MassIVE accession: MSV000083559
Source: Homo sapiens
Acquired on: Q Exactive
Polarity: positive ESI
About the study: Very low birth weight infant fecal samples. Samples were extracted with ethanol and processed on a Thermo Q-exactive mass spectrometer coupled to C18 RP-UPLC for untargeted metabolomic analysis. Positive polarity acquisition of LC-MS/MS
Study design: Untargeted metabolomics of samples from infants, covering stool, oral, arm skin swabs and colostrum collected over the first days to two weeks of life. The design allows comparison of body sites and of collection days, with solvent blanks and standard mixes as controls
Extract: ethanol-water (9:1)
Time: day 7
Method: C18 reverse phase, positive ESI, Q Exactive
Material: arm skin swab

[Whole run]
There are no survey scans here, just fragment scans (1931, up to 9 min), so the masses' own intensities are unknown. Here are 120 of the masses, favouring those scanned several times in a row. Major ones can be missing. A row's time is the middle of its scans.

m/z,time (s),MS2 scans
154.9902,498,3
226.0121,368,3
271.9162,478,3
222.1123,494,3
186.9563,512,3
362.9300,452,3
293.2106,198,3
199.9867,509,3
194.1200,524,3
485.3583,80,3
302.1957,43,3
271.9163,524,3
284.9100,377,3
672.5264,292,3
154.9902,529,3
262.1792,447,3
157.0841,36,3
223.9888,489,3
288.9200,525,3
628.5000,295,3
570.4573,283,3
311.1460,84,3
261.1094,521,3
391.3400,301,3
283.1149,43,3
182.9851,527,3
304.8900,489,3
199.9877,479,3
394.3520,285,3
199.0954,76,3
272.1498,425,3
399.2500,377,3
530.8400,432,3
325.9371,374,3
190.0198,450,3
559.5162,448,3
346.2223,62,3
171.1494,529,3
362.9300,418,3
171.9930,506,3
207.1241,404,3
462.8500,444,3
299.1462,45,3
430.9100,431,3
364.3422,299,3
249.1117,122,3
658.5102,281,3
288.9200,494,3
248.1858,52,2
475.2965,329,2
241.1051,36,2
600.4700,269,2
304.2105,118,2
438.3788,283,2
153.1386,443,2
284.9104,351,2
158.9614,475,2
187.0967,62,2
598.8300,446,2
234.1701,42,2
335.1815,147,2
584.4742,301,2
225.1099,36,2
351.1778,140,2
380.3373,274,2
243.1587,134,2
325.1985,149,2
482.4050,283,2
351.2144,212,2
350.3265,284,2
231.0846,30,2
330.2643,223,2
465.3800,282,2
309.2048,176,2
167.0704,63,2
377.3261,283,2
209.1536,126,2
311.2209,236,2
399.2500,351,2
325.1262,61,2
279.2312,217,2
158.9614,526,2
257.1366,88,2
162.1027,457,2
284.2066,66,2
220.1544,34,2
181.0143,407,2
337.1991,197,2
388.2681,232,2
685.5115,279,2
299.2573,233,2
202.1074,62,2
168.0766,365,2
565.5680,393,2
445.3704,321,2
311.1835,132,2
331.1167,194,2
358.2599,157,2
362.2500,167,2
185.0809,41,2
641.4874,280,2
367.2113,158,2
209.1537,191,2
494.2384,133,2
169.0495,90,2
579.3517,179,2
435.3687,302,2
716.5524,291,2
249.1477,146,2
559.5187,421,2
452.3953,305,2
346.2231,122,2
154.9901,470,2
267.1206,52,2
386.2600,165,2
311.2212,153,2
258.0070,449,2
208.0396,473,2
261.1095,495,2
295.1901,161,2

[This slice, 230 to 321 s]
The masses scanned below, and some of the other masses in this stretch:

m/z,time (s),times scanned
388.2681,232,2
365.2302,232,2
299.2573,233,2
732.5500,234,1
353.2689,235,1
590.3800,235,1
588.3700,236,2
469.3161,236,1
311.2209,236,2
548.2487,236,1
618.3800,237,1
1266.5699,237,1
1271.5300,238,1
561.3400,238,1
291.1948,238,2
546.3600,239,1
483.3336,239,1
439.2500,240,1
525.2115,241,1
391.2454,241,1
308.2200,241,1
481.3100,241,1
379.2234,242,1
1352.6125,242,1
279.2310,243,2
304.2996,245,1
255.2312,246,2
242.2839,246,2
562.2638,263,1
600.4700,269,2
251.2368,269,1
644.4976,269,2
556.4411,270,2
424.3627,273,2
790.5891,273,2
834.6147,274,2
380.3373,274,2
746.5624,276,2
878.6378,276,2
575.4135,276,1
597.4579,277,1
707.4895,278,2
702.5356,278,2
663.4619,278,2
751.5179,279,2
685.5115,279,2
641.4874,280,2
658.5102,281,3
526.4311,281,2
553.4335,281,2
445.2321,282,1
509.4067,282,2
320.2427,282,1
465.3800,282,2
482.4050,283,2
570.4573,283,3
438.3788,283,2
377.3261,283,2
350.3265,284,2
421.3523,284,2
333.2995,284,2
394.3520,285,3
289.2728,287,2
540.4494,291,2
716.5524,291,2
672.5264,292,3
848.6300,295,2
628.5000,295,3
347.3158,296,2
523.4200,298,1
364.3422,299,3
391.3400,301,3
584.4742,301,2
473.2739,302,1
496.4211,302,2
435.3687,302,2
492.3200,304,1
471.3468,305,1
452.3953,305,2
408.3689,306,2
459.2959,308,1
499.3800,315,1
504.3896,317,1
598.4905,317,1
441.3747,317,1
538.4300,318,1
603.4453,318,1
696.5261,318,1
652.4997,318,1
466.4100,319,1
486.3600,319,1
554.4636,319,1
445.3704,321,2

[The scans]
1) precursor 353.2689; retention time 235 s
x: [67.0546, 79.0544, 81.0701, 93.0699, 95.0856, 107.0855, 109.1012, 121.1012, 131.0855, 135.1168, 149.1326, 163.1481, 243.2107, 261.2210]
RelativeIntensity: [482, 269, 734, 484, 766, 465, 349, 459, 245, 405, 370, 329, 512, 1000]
A weak lead: MG 18:3, C21H36O4, [M+H]+.
Fragment ions: 67.0546 = C5H7+; 79.0544 = C6H7+; 81.0701 = C6H9+; 93.0699 = C7H9+; 95.0856 = C7H11+; 107.0855 = C8H11+; 109.1012 = C8H13+; 121.1012 = C9H13+; 131.0855 = C10H11+; 135.1168 = C10H15+; 149.1326 = C11H17+; 163.1481 = C12H19+; 243.2107 = C18H27+; 261.2210 = C18H29O+ (C3H8O3 lost)

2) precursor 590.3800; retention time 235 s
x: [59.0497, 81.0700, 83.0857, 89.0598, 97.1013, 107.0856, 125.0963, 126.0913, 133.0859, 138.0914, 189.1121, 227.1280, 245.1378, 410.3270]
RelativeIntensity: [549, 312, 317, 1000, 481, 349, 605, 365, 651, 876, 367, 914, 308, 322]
By mass alone: 107.0856 C8H11+, 97.1013 C7H13+, 89.0598 C4H9O2+, 83.0857 C6H11+, 81.0700 C6H9+, 59.0497 C3H7O+. Possible markers: 89.0598 (polyethylene glycol unit). Ranked ion formulas (unconfirmed): C30H57NO8P+, score 0.17; C32H52N3O7+, score 0.08. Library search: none.

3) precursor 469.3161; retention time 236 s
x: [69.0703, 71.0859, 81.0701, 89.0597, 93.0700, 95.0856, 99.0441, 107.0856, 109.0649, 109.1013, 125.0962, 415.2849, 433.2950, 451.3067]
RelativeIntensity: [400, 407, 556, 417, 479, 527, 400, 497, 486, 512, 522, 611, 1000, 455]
Ion formula probably C23H49O7S+. This scan alone may not settle the call.
Fragment ions: 69.0703 = C5H9+; 71.0859 = C5H11+; 81.0701 = C6H9+; 89.0597 = C4H9O2+; 93.0700 = C7H9+; 95.0856 = C7H11+; 99.0441 = C5H7O2+; 107.0856 = C8H11+; 109.0649 = C7H9O+; 109.1013 = C8H13+; 125.0962 = C8H13O+; 451.3067 = C23H47O6S+ (H2O lost)
Candidates for C23H48O7S [M+H]+, with the chance of each: OCCOCCOCCOCCOCCOCCOCCCCCCCCCCCS, p=26%; CCCCCCCCCCC(S)OCCOCCOCCOCCOCCOCCO, p=3%; none of these, p=71%

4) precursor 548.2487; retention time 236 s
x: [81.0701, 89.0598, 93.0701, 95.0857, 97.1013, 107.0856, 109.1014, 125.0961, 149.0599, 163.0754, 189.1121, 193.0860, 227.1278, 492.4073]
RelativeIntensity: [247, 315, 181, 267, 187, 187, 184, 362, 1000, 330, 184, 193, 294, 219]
Ion formula probably C28H38NO10+.
Fragment ions: 81.0701 = C6H9+; 89.0598 = C4H9O2+; 93.0701 = C7H9+; 95.0857 = C7H11+; 97.1013 = C7H13+; 107.0856 = C8H11+; 109.1014 = C8H13+; 125.0961 = C8H13O+; 149.0599 = C9H9O2+; 163.0754 = C10H11O2+; 189.1121 = C9H17O4+; 193.0860 = C11H13O3+; 227.1278 = C12H19O4+

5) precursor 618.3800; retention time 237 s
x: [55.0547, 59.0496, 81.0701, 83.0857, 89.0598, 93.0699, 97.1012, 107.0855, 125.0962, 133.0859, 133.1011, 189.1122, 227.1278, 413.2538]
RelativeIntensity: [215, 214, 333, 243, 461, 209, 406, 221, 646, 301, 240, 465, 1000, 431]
Ion formula probably C31H56NO11+.
Fragment ions: 55.0547 = C4H7+; 59.0496 = C3H7O+; 81.0701 = C6H9+; 83.0857 = C6H11+; 89.0598 = C4H9O2+; 93.0699 = C7H9+; 97.1012 = C7H13+; 107.0855 = C8H11+; 125.0962 = C8H13O+; 133.0859 = C6H13O3+; 133.1011 = C10H13+; 189.1122 = C9H17O4+; 227.1278 = C12H19O4+; 413.2538 = C22H37O7+

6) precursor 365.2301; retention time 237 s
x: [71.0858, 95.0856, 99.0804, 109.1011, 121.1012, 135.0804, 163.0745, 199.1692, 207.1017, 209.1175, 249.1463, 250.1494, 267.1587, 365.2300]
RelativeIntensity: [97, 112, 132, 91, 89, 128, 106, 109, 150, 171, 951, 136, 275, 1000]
Ion formula probably C21H33O5+. This scan alone may not settle the call.
Fragment ions: 71.0858 = C5H11+; 95.0856 = C7H11+; 99.0804 = C6H11O+; 109.1011 = C8H13+; 121.1012 = C9H13+; 135.0804 = C9H11O+; 163.0745 = C10H11O2+; 199.1692 = C12H23O2+; 207.1017 = C12H15O3+; 209.1175 = C12H17O3+; 267.1587 = C15H23O4+ (C6H10O lost); 365.2300 = C21H33O5+ precursor

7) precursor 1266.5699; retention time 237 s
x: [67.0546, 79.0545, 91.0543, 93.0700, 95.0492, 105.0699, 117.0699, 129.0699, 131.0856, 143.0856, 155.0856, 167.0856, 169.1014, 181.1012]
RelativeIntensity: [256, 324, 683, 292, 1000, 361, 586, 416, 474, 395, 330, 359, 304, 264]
By mass alone: 169.1014 C13H13+, 155.0856 C12H11+, 143.0856 C11H11+, 131.0856 C10H11+, 129.0699 C10H9+, 117.0699 C9H9+, 105.0699 C8H9+, 93.0700 C7H9+, 91.0543 C7H7+, 79.0545 C6H7+, 67.0546 C5H7+. Possible markers: 91.0543 (benzyl or tropylium). No confident formula. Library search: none.

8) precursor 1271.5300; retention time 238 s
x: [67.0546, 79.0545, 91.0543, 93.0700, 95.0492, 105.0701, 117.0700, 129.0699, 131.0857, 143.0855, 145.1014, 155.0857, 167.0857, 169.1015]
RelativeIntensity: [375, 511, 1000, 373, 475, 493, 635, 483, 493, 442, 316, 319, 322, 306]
By mass alone: 169.1015 C13H13+, 155.0857 C12H11+, 145.1014 C11H13+, 143.0855 C11H11+, 131.0857 C10H11+, 129.0699 C10H9+, 117.0700 C9H9+, 105.0701 C8H9+, 93.0700 C7H9+, 91.0543 C7H7+, 79.0545 C6H7+, 67.0546 C5H7+. Possible markers: 91.0543 (benzyl or tropylium). No confident formula. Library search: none.

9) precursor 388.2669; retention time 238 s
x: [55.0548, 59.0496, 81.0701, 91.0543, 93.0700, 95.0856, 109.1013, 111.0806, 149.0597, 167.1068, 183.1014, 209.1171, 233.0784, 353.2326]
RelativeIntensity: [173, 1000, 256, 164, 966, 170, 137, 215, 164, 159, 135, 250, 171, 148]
C20H38NO6+; most likely C20H34O6 as [M+NH4]+. No structure assigned.
Fragment ions: 55.0548 = C4H7+; 59.0496 = C3H7O+; 81.0701 = C6H9+; 91.0543 = C7H7+; 93.0700 = C7H9+; 95.0856 = C7H11+; 109.1013 = C8H13+; 111.0806 = C7H11O+; 149.0597 = C9H9O2+; 167.1068 = C10H15O2+; 183.1014 = C10H15O3+; 209.1171 = C12H17O3+; 353.2326 = C20H33O5+ (H2O + NH3 lost)

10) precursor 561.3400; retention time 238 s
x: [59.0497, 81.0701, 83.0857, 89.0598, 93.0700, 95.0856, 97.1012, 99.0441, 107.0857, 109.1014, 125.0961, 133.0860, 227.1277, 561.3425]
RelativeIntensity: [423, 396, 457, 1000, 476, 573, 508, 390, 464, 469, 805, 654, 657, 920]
C30H50NaO8+; most likely C30H50O8 as [M+Na]+. No structure assigned. This scan alone may not settle the call.
Fragment ions: 59.0497 = C3H7O+; 81.0701 = C6H9+; 83.0857 = C6H11+; 93.0700 = C7H9+; 95.0856 = C7H11+; 97.1012 = C7H13+; 99.0441 = C5H7O2+; 107.0857 = C8H11+; 109.1014 = C8H13+; 125.0961 = C8H13O+; 227.1277 = C12H19O4+; 561.3425 = C30H50NaO8+ precursor

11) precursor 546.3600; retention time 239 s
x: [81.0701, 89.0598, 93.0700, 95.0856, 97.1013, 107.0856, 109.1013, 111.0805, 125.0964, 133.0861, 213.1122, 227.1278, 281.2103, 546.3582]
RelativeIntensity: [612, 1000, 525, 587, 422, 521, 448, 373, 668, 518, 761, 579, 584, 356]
By mass alone: 125.0964 C8H13O+, 109.1013 C8H13+, 107.0856 C8H11+, 97.1013 C7H13+, 95.0856 C7H11+, 93.0700 C7H9+, 89.0598 C4H9O2+, 81.0701 C6H9+. Possible markers: 89.0598 (polyethylene glycol unit). No confident formula. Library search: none.

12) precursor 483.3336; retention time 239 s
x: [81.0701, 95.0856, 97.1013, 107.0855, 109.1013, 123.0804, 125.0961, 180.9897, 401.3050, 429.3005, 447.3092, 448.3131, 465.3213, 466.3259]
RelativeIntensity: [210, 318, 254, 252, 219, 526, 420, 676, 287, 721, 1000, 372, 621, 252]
Ion formula probably C27H47O7+. This scan alone may not settle the call.
Fragment ions: 81.0701 = C6H9+; 95.0856 = C7H11+; 97.1013 = C7H13+; 107.0855 = C8H11+; 109.1013 = C8H13+; 123.0804 = C8H11O+; 125.0961 = C8H13O+; 401.3050 = C26H41O3+; 429.3005 = C27H41O4+ (3 H2O lost); 447.3092 = C27H43O5+ (2 H2O lost); 465.3213 = C27H45O6+ (H2O lost)

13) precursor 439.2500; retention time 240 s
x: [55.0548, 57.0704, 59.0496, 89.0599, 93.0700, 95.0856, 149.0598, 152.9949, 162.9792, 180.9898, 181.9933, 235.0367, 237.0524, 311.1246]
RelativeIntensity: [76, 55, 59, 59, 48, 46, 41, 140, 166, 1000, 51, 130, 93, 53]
By mass alone: 89.0599 C4H9O2+, 59.0496 C3H7O+, 57.0704 C4H9+, 55.0548 C4H7+. No confident formula. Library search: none.

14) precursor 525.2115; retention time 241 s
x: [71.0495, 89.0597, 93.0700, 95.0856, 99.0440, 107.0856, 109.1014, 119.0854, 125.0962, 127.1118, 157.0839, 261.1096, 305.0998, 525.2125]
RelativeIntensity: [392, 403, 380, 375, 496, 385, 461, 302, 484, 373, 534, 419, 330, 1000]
C27H34NaO9+; most likely C27H34O9 as [M+Na]+. No structure assigned. This scan alone may not settle the call.
Fragment ions: 71.0495 = C4H7O+; 89.0597 = C4H9O2+; 93.0700 = C7H9+; 95.0856 = C7H11+; 99.0440 = C5H7O2+; 107.0856 = C8H11+; 109.1014 = C8H13+; 119.0854 = C9H11+; 125.0962 = C8H13O+; 127.1118 = C8H15O+; 157.0839 = C6H14NaO3+; 261.1096 = C13H18NaO4+; 305.0998 = C14H18NaO6+; 525.2125 = C27H34NaO9+ precursor

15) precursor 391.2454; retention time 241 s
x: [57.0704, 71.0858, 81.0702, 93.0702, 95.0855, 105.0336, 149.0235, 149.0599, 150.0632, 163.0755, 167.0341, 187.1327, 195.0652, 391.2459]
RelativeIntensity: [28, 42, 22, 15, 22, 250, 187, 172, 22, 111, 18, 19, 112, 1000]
C21H36NaO5+; most likely C21H36O5 as [M+Na]+. No structure assigned. This scan alone may not settle the call.
Fragment ions: 57.0704 = C4H9+; 71.0858 = C5H11+; 81.0702 = C6H9+; 93.0702 = C7H9+; 95.0855 = C7H11+; 105.0336 = C7H5O+; 149.0235 = C8H5O3+; 149.0599 = C9H9O2+; 163.0755 = C10H11O2+; 167.0341 = C8H7O4+; 187.1327 = C10H19O3+; 195.0652 = C10H11O4+; 391.2459 = C21H36NaO5+ precursor

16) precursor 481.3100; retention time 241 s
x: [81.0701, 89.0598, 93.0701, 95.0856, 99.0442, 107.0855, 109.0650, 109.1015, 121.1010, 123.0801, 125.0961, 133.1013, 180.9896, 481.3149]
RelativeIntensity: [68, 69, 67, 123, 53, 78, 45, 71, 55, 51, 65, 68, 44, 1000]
By mass alone: 133.1013 C10H13+, 121.1010 C9H13+, 109.1015 C8H13+, 109.0650 C7H9O+, 107.0855 C8H11+, 95.0856 C7H11+, 93.0701 C7H9+, 89.0598 C4H9O2+, 81.0701 C6H9+. Possible markers: 89.0598 (polyethylene glycol unit). No confident formula. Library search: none.

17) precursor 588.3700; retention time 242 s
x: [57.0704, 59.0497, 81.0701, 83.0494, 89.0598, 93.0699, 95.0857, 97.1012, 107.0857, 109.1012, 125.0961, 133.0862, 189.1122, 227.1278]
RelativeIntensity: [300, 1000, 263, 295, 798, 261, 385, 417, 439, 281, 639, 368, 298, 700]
C30H54NO10+; most likely C30H50O10 as [M+NH4]+. No structure assigned.
Fragment ions: 57.0704 = C4H9+; 59.0497 = C3H7O+; 81.0701 = C6H9+; 83.0494 = C5H7O+; 89.0598 = C4H9O2+; 93.0699 = C7H9+; 95.0857 = C7H11+; 97.1012 = C7H13+; 107.0857 = C8H11+; 109.1012 = C8H13+; 125.0961 = C8H13O+; 133.0862 = C6H13O3+; 189.1122 = C9H17O4+; 227.1278 = C12H19O4+

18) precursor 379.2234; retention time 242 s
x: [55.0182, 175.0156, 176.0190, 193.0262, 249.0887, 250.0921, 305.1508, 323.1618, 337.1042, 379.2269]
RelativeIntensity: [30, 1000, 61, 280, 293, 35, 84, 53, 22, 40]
Ranked ion formulas (unconfirmed): C18H36O6P+, score 0.39. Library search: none.

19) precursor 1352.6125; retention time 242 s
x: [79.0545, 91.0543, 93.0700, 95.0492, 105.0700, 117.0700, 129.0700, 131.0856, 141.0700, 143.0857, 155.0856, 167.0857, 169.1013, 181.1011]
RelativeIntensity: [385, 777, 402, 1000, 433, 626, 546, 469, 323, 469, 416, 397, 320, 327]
By mass alone: 169.1013 C13H13+, 155.0856 C12H11+, 143.0857 C11H11+, 141.0700 C11H9+, 131.0856 C10H11+, 129.0700 C10H9+, 117.0700 C9H9+, 105.0700 C8H9+, 93.0700 C7H9+, 91.0543 C7H7+, 79.0545 C6H7+. Possible markers: 91.0543 (benzyl or tropylium). No confident formula. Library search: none.

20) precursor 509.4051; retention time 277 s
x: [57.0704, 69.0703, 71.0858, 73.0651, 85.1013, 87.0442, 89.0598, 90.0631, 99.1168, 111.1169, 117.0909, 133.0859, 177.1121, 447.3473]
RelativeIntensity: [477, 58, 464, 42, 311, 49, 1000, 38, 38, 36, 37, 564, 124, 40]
C27H57O8+; most likely C27H56O8 as [M+H]+. No structure assigned. Likely class: Organooxygen compounds.
Fragment ions: 57.0704 = C4H9+; 69.0703 = C5H9+; 71.0858 = C5H11+; 73.0651 = C4H9O+; 85.1013 = C6H13+; 87.0442 = C4H7O2+

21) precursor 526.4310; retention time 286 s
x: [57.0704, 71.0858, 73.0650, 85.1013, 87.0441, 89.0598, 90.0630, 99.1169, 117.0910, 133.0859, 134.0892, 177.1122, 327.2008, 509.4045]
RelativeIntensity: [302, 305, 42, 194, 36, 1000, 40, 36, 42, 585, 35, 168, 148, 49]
Elutes with scan 20, and the two masses fit one molecule, C27H56O8, as [M+H]+ there and [M+NH4]+ here. [M+NH4]+ of C27H56O8; a weak lead is CCCCCCCCCCCCCOCCOCCOCCOCCOCCOCCOCCO or something close to it.
Fragment ions: 57.0704 = C4H9+; 71.0858 = C5H11+; 73.0650 = C4H9O+; 85.1013 = C6H13+; 117.0910 = C6H13O2+; 327.2008 = C14H31O8+; 509.4045 = C27H57O8+ (NH3 lost)

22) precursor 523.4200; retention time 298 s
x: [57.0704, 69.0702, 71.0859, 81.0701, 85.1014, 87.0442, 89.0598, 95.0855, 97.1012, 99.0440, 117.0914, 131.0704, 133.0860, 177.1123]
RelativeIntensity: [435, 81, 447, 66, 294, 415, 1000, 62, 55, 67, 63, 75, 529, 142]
C28H59O8+; most likely C28H58O8 as [M+H]+. No structure assigned.
Fragment ions: 57.0704 = C4H9+; 69.0702 = C5H9+; 71.0859 = C5H11+; 81.0701 = C6H9+; 85.1014 = C6H13+; 87.0442 = C4H7O2+; 95.0855 = C7H11+; 97.1012 = C7H13+; 99.0440 = C5H7O2+; 117.0914 = C6H13O2+; 131.0704 = C6H11O3+
Candidates for C28H58O8 [M+H]+, with the chance of each: CCCCCCCCCCCCCCOCCOCCOCCOCCOCCOCCOCCO, p=48%; CCCCCCCCCCCC(C)COCCOCCOCCOCCOCCOCCOCCO (in silico), p=3%; none of these, p=49%

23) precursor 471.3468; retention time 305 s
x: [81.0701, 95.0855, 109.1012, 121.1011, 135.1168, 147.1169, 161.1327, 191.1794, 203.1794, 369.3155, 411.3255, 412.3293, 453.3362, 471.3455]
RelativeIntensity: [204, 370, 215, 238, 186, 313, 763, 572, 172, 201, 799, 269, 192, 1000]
C30H47O4+; most likely C30H46O4 as [M+H]+. No structure assigned.
Fragment ions: 81.0701 = C6H9+; 95.0855 = C7H11+; 109.1012 = C8H13+; 121.1011 = C9H13+; 135.1168 = C10H15+; 147.1169 = C11H15+; 161.1327 = C12H17+; 191.1794 = C14H23+; 203.1794 = C15H23+; 369.3155 = C26H41O+; 411.3255 = C28H43O2+ (C2H4O2 lost); 453.3362 = C30H45O3+ (H2O lost); 471.3455 = C30H47O4+ precursor

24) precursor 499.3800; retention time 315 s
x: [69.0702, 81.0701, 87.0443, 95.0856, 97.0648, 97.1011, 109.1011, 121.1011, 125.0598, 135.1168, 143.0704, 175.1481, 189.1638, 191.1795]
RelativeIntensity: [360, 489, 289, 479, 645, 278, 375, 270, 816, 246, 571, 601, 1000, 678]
Composition C32H51O4+; not identified further. Likely class: Prenol lipids.
Fragment ions: 69.0702 = C5H9+; 81.0701 = C6H9+; 87.0443 = C4H7O2+; 95.0856 = C7H11+; 97.0648 = C6H9O+; 97.1011 = C7H13+; 109.1011 = C8H13+; 121.1011 = C9H13+; 125.0598 = C7H9O2+; 135.1168 = C10H15+; 143.0704 = C7H11O3+; 175.1481 = C13H19+; 189.1638 = C14H21+; 191.1795 = C14H23+

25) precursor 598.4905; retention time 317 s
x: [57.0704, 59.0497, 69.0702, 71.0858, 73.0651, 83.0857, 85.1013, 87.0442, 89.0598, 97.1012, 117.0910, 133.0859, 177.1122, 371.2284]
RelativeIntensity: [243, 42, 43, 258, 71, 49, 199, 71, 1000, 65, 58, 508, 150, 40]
[M+NH4]+ of C31H64O9; a weak lead is CCCCCCCCCCCCCCCOCCOCCOCCOCCOCCOCCOCCOCCO or something close to it. Likely class: Organooxygen compounds.
Fragment ions: 57.0704 = C4H9+; 59.0497 = C3H7O+; 69.0702 = C5H9+; 71.0858 = C5H11+; 73.0651 = C4H9O+; 83.0857 = C6H11+; 85.1013 = C6H13+; 87.0442 = C4H7O2+; 97.1012 = C7H13+; 117.0910 = C6H13O2+

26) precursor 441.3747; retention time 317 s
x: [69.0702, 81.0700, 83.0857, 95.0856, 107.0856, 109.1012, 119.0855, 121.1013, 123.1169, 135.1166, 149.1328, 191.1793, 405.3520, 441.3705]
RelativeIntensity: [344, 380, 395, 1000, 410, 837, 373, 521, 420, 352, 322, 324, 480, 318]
Composition C30H49O2+; not identified further. Likely class: Prenol lipids. This scan alone may not settle the call.
Fragment ions: 69.0702 = C5H9+; 81.0700 = C6H9+; 83.0857 = C6H11+; 95.0856 = C7H11+; 107.0856 = C8H11+; 109.1012 = C8H13+; 119.0855 = C9H11+; 121.1013 = C9H13+; 123.1169 = C9H15+; 135.1166 = C10H15+; 149.1328 = C11H17+; 191.1793 = C14H23+; 405.3520 = C30H45+ (2 H2O lost); 441.3705 = C30H49O2+ precursor

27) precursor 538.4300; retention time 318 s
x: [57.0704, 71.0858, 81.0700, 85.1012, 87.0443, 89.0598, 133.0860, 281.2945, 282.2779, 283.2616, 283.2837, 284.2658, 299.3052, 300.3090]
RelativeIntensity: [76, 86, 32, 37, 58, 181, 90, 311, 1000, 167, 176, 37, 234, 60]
Ion formula probably C28H60NO8+.
Fragment ions: 57.0704 = C4H9+; 71.0858 = C5H11+; 87.0443 = C4H7O2+; 282.2779 = C18H36NO+; 283.2616 = C18H35O2+

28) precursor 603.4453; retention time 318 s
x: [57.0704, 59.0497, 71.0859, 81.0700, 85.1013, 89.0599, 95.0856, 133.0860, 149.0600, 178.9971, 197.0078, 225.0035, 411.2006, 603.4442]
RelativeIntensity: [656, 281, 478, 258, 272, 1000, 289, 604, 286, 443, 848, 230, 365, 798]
Appears at about the same time as scan 25, and the two masses fit one molecule, C31H64O9, as [M+NH4]+ there and [M+Na]+ here. [M+Na]+ of C31H64O9; a weak lead is CCCCCCCCCCCCCCCOCCOCCOCCOCCOCCOCCOCCOCCO or something close to it. This ion alone may not settle the call.
Fragment ions: 57.0704 = C4H9+; 59.0497 = C3H7O+; 71.0859 = C5H11+; 81.0700 = C6H9+; 85.1013 = C6H13+; 95.0856 = C7H11+; 149.0600 = C9H9O2+; 603.4442 = C31H64NaO9+ precursor

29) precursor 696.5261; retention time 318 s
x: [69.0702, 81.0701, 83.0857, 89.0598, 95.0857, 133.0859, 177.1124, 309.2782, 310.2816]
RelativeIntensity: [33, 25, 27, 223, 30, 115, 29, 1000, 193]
[M+NH4]+ of C36H70O11; a weak lead is CCCCCCCCC=CCCCCCCCC(=O)OCCOCCOCCOCCOCCOCCOCCOCCOCCO or something close to it.
Fragment ions: 89.0598 = C4H9O2+; 133.0859 = C6H13O3+; 309.2782 = C20H37O2+

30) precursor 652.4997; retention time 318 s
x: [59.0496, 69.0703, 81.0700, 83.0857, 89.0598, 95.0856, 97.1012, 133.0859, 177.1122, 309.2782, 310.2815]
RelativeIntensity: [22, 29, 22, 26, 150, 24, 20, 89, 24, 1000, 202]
[M+NH4]+ of C34H66O10; a weak lead is CCCCCCCCC=CCCCCCCCC(=O)OCCOCCOCCOCCOCCOCCOCCOCCO or something close to it.
Fragment ions: 309.2782 = C20H37O2+

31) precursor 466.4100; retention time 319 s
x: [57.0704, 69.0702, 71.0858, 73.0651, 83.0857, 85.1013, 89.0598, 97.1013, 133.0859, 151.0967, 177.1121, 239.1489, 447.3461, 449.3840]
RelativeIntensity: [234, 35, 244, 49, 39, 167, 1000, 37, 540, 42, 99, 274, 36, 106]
[M+NH4]+ of C25H52O6; a weak lead is CCCCCCCCCCCCCCCOCCOCCOCCOCCOCCO or something close to it. Likely class: Organooxygen compounds.
Fragment ions: 57.0704 = C4H9+; 71.0858 = C5H11+; 73.0651 = C4H9O+; 85.1013 = C6H13+; 151.0967 = C6H15O4+; 239.1489 = C10H23O6+; 449.3840 = C25H53O6+ (NH3 lost)

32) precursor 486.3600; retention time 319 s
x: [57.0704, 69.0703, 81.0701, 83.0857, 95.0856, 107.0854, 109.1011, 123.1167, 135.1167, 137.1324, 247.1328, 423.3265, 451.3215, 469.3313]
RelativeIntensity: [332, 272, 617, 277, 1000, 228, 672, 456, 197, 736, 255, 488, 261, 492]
C30H48NO4+; most likely C30H44O4 as [M+NH4]+. No structure assigned.
Fragment ions: 57.0704 = C4H9+; 69.0703 = C5H9+; 81.0701 = C6H9+; 83.0857 = C6H11+; 95.0856 = C7H11+; 107.0854 = C8H11+; 109.1011 = C8H13+; 123.1167 = C9H15+; 135.1167 = C10H15+; 137.1324 = C10H17+; 247.1328 = C15H19O3+; 423.3265 = C29H43O2+ (CH5NO2 lost); 451.3215 = C30H43O3+ (H2O + NH3 lost); 469.3313 = C30H45O4+ (NH3 lost)

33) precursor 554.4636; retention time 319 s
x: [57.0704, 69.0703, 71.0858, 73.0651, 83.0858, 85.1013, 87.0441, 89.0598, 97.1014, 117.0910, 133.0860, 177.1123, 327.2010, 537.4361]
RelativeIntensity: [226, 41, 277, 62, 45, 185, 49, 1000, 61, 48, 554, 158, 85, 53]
[M+NH4]+ of C29H60O8; a weak lead is CCCCCCCCCCCCCCCOCCOCCOCCOCCOCCOCCOCCO or something close to it.
Fragment ions: 57.0704 = C4H9+; 69.0703 = C5H9+; 71.0858 = C5H11+; 73.0651 = C4H9O+; 83.0858 = C6H11+; 85.1013 = C6H13+; 87.0441 = C4H7O2+; 97.1014 = C7H13+; 117.0910 = C6H13O2+; 327.2010 = C14H31O8+; 537.4361 = C29H61O8+ (NH3 lost)

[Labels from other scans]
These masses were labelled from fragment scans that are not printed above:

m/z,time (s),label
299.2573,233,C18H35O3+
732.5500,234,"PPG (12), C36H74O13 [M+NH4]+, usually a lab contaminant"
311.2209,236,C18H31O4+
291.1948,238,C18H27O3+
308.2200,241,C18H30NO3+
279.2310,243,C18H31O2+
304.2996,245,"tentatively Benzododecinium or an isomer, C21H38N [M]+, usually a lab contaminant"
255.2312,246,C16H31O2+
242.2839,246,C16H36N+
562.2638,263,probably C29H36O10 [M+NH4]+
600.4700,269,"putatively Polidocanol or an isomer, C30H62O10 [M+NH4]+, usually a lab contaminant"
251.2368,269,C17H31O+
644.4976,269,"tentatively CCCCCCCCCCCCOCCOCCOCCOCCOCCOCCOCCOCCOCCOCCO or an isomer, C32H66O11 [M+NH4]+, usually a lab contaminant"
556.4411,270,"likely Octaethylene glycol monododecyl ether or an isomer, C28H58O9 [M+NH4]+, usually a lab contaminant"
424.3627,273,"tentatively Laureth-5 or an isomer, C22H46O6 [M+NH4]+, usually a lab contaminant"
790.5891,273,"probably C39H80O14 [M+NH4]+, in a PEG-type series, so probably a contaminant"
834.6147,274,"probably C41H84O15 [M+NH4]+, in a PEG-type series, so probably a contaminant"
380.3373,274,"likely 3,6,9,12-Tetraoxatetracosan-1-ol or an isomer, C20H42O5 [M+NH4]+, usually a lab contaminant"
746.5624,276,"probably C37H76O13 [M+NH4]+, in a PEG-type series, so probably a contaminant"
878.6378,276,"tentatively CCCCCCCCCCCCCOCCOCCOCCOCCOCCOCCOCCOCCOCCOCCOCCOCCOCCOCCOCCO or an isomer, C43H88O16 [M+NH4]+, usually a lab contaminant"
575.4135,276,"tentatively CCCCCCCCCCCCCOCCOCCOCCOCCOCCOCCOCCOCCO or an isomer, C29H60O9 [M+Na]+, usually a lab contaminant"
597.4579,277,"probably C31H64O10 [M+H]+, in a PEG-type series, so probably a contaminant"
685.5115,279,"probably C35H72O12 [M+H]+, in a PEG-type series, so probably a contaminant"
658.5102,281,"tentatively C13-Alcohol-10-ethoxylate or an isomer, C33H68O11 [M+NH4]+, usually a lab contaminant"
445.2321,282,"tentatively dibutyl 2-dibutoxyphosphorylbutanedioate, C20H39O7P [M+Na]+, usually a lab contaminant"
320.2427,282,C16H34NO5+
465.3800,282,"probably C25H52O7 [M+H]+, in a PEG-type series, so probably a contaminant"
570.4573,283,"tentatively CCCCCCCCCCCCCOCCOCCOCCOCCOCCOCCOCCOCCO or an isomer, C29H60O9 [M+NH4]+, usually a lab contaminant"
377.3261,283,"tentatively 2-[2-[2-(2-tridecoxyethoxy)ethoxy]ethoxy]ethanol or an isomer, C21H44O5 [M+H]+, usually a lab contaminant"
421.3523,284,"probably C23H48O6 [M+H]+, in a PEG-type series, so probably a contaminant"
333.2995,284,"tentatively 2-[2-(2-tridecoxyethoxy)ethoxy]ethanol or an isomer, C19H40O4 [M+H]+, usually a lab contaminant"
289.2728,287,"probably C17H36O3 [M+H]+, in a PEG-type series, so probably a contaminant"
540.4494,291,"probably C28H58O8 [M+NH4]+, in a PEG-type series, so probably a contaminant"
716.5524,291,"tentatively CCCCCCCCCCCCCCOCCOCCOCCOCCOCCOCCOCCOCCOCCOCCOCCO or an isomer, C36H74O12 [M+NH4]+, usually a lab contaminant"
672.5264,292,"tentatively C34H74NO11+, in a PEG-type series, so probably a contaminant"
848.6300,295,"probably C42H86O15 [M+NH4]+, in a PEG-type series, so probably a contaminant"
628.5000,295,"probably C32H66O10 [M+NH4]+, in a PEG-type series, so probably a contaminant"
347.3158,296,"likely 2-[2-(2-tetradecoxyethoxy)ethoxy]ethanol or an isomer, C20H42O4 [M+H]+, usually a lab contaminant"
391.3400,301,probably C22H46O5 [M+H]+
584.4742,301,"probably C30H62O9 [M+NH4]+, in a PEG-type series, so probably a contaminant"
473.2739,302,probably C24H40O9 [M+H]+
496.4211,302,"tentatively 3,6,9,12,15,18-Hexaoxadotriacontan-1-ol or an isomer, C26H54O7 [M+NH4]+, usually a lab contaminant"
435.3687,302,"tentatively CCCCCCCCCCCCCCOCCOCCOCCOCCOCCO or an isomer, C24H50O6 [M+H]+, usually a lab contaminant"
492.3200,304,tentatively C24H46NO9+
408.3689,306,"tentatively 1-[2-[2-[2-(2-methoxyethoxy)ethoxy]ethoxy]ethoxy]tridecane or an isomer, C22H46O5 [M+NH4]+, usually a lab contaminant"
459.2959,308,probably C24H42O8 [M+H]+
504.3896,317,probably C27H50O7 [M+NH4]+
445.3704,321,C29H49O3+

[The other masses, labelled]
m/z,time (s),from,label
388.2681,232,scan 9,probably C20H34O6 [M+NH4]+
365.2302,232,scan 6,tentatively C21H33O5+
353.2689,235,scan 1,"tentatively MG 18:3, C21H36O4 [M+H]+"
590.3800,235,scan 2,no label
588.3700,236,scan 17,probably C30H50O10 [M+NH4]+
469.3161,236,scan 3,tentatively C23H49O7S+
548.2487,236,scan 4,tentatively C28H38NO10+
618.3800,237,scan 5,tentatively C31H56NO11+
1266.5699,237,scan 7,no label
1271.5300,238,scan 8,no label
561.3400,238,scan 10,probably C30H50O8 [M+Na]+
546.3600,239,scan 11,no label
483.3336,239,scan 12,tentatively C27H47O7+
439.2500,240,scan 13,no label
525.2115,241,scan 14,probably C27H34O9 [M+Na]+
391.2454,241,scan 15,probably C21H36O5 [M+Na]+
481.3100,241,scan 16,no label
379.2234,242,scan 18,no label
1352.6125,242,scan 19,no label
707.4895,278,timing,"probably [M+Na]+ of the molecule that gives 685.5115 (C35H72O12), in a PEG-type series, so probably a contaminant"
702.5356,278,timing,"probably [M+NH4]+ of the molecule that gives 685.5115 (C35H72O12), in a PEG-type series, so probably a contaminant"
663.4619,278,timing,"probably [M+Na]+ of the molecule that gives 658.5102 (tentatively C13-Alcohol-10-ethoxylate or an isomer), usually a lab contaminant"
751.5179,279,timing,"probably [M+Na]+ of the molecule that gives 746.5624 (C37H76O13), in a PEG-type series, so probably a contaminant"
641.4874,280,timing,"probably [M+H]+ of the molecule that gives 658.5102 (tentatively C13-Alcohol-10-ethoxylate or an isomer), usually a lab contaminant"
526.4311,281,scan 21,"tentatively CCCCCCCCCCCCCOCCOCCOCCOCCOCCOCCOCCO or an isomer, C27H56O8 [M+NH4]+, usually a lab contaminant"
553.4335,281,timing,"probably [M+H]+ of the molecule that gives 570.4573 (tentatively CCCCCCCCCCCCCOCCOCCOCCOCCOCCOCCOCCOCCO or an isomer), usually a lab contaminant"
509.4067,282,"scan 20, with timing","probably [M+H]+ of the molecule that gives 526.4311 (tentatively CCCCCCCCCCCCCOCCOCCOCCOCCOCCOCCOCCO or an isomer), usually a lab contaminant"
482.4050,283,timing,"probably [M+NH4]+ of the molecule that gives 465.3800 (C25H52O7), in a PEG-type series, so probably a contaminant"
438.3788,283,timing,"probably [M+NH4]+ of the molecule that gives 421.3523 (C23H48O6), in a PEG-type series, so probably a contaminant"
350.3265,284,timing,"probably [M+NH4]+ of the molecule that gives 333.2995 (tentatively 2-[2-(2-tridecoxyethoxy)ethoxy]ethanol or an isomer), usually a lab contaminant"
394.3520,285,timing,"probably [M+NH4]+ of the molecule that gives 377.3261 (C21H44O5), usually a lab contaminant"
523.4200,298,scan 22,probably C28H58O8 [M+H]+
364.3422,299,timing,"probably [M+NH4]+ of the molecule that gives 347.3158 (likely 2-[2-(2-tetradecoxyethoxy)ethoxy]ethanol or an isomer), usually a lab contaminant"
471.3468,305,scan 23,probably C30H46O4 [M+H]+
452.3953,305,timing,"probably [M+NH4]+ of the molecule that gives 435.3687 (tentatively CCCCCCCCCCCCCCOCCOCCOCCOCCOCCO or an isomer), usually a lab contaminant"
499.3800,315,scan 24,C32H51O4+
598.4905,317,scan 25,"tentatively CCCCCCCCCCCCCCCOCCOCCOCCOCCOCCOCCOCCOCCO or an isomer, C31H64O9 [M+NH4]+, usually a lab contaminant"
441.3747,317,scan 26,probably C30H49O2+
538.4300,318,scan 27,tentatively C28H60NO8+
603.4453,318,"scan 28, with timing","probably [M+Na]+ of the molecule that gives 598.4905 (tentatively CCCCCCCCCCCCCCCOCCOCCOCCOCCOCCOCCOCCOCCO or an isomer), usually a lab contaminant"
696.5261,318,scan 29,"tentatively CCCCCCCCC=CCCCCCCCC(=O)OCCOCCOCCOCCOCCOCCOCCOCCOCCO or an isomer, C36H70O11 [M+NH4]+, usually a lab contaminant"
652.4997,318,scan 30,"tentatively CCCCCCCCC=CCCCCCCCC(=O)OCCOCCOCCOCCOCCOCCOCCOCCO or an isomer, C34H66O10 [M+NH4]+, usually a lab contaminant"
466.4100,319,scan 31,"tentatively CCCCCCCCCCCCCCCOCCOCCOCCOCCOCCO or an isomer, C25H52O6 [M+NH4]+, usually a lab contaminant"
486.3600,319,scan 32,probably C30H44O4 [M+NH4]+
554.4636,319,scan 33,"tentatively CCCCCCCCCCCCCCCOCCOCCOCCOCCOCCOCCOCCO or an isomer, C29H60O8 [M+NH4]+, usually a lab contaminant"

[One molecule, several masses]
- At 276 s, 2 masses probably come from one molecule, C37H76O13, in a PEG-type series, so probably a contaminant: 746.5624 [M+NH4]+ and 751.5179 [M+Na]+.
- At 279 s, 3 masses probably come from one molecule, C35H72O12, in a PEG-type series, so probably a contaminant: 685.5115 [M+H]+, 707.4895 [M+Na]+ and 702.5356 [M+NH4]+.
- At 281 s, 3 masses probably come from one molecule, tentatively C13-Alcohol-10-ethoxylate or an isomer (C33H68O11), usually a lab contaminant: 658.5102 [M+NH4]+, 641.4874 [M+H]+ and 663.4619 [M+Na]+.
- At 281 s, 2 masses probably come from one molecule, tentatively CCCCCCCCCCCCCOCCOCCOCCOCCOCCOCCOCCO or an isomer (C27H56O8), usually a lab contaminant: 526.4311 [M+NH4]+ and 509.4067 [M+H]+.
- At 282 s, 2 masses probably come from one molecule, C25H52O7, in a PEG-type series, so probably a contaminant: 465.3800 [M+H]+ and 482.4050 [M+NH4]+.
- At 283 s, 2 masses probably come from one molecule, tentatively CCCCCCCCCCCCCOCCOCCOCCOCCOCCOCCOCCOCCO or an isomer (C29H60O9), usually a lab contaminant: 570.4573 [M+NH4]+ and 553.4335 [M+H]+.
- At 283 s, 2 masses probably come from one molecule, tentatively 2-[2-[2-(2-tridecoxyethoxy)ethoxy]ethoxy]ethanol or an isomer (C21H44O5), usually a lab contaminant: 377.3261 [M+H]+ and 394.3520 [M+NH4]+.
- At 284 s, 2 masses probably come from one molecule, C23H48O6, in a PEG-type series, so probably a contaminant: 421.3523 [M+H]+ and 438.3788 [M+NH4]+.
- At 284 s, 2 masses probably come from one molecule, tentatively 2-[2-(2-tridecoxyethoxy)ethoxy]ethanol or an isomer (C19H40O4), usually a lab contaminant: 333.2995 [M+H]+ and 350.3265 [M+NH4]+.
- At 296 s, 2 masses probably come from one molecule, likely 2-[2-(2-tetradecoxyethoxy)ethoxy]ethanol or an isomer (C20H42O4), usually a lab contaminant: 347.3158 [M+H]+ and 364.3422 [M+NH4]+.
- At 302 s, 2 masses probably come from one molecule, tentatively CCCCCCCCCCCCCCOCCOCCOCCOCCOCCO or an isomer (C24H50O6), usually a lab contaminant: 435.3687 [M+H]+ and 452.3953 [M+NH4]+.
- At 317 s, 2 masses probably come from one molecule, tentatively CCCCCCCCCCCCCCCOCCOCCOCCOCCOCCOCCOCCOCCO or an isomer (C31H64O9), usually a lab contaminant: 598.4905 [M+NH4]+ and 603.4453 [M+Na]+.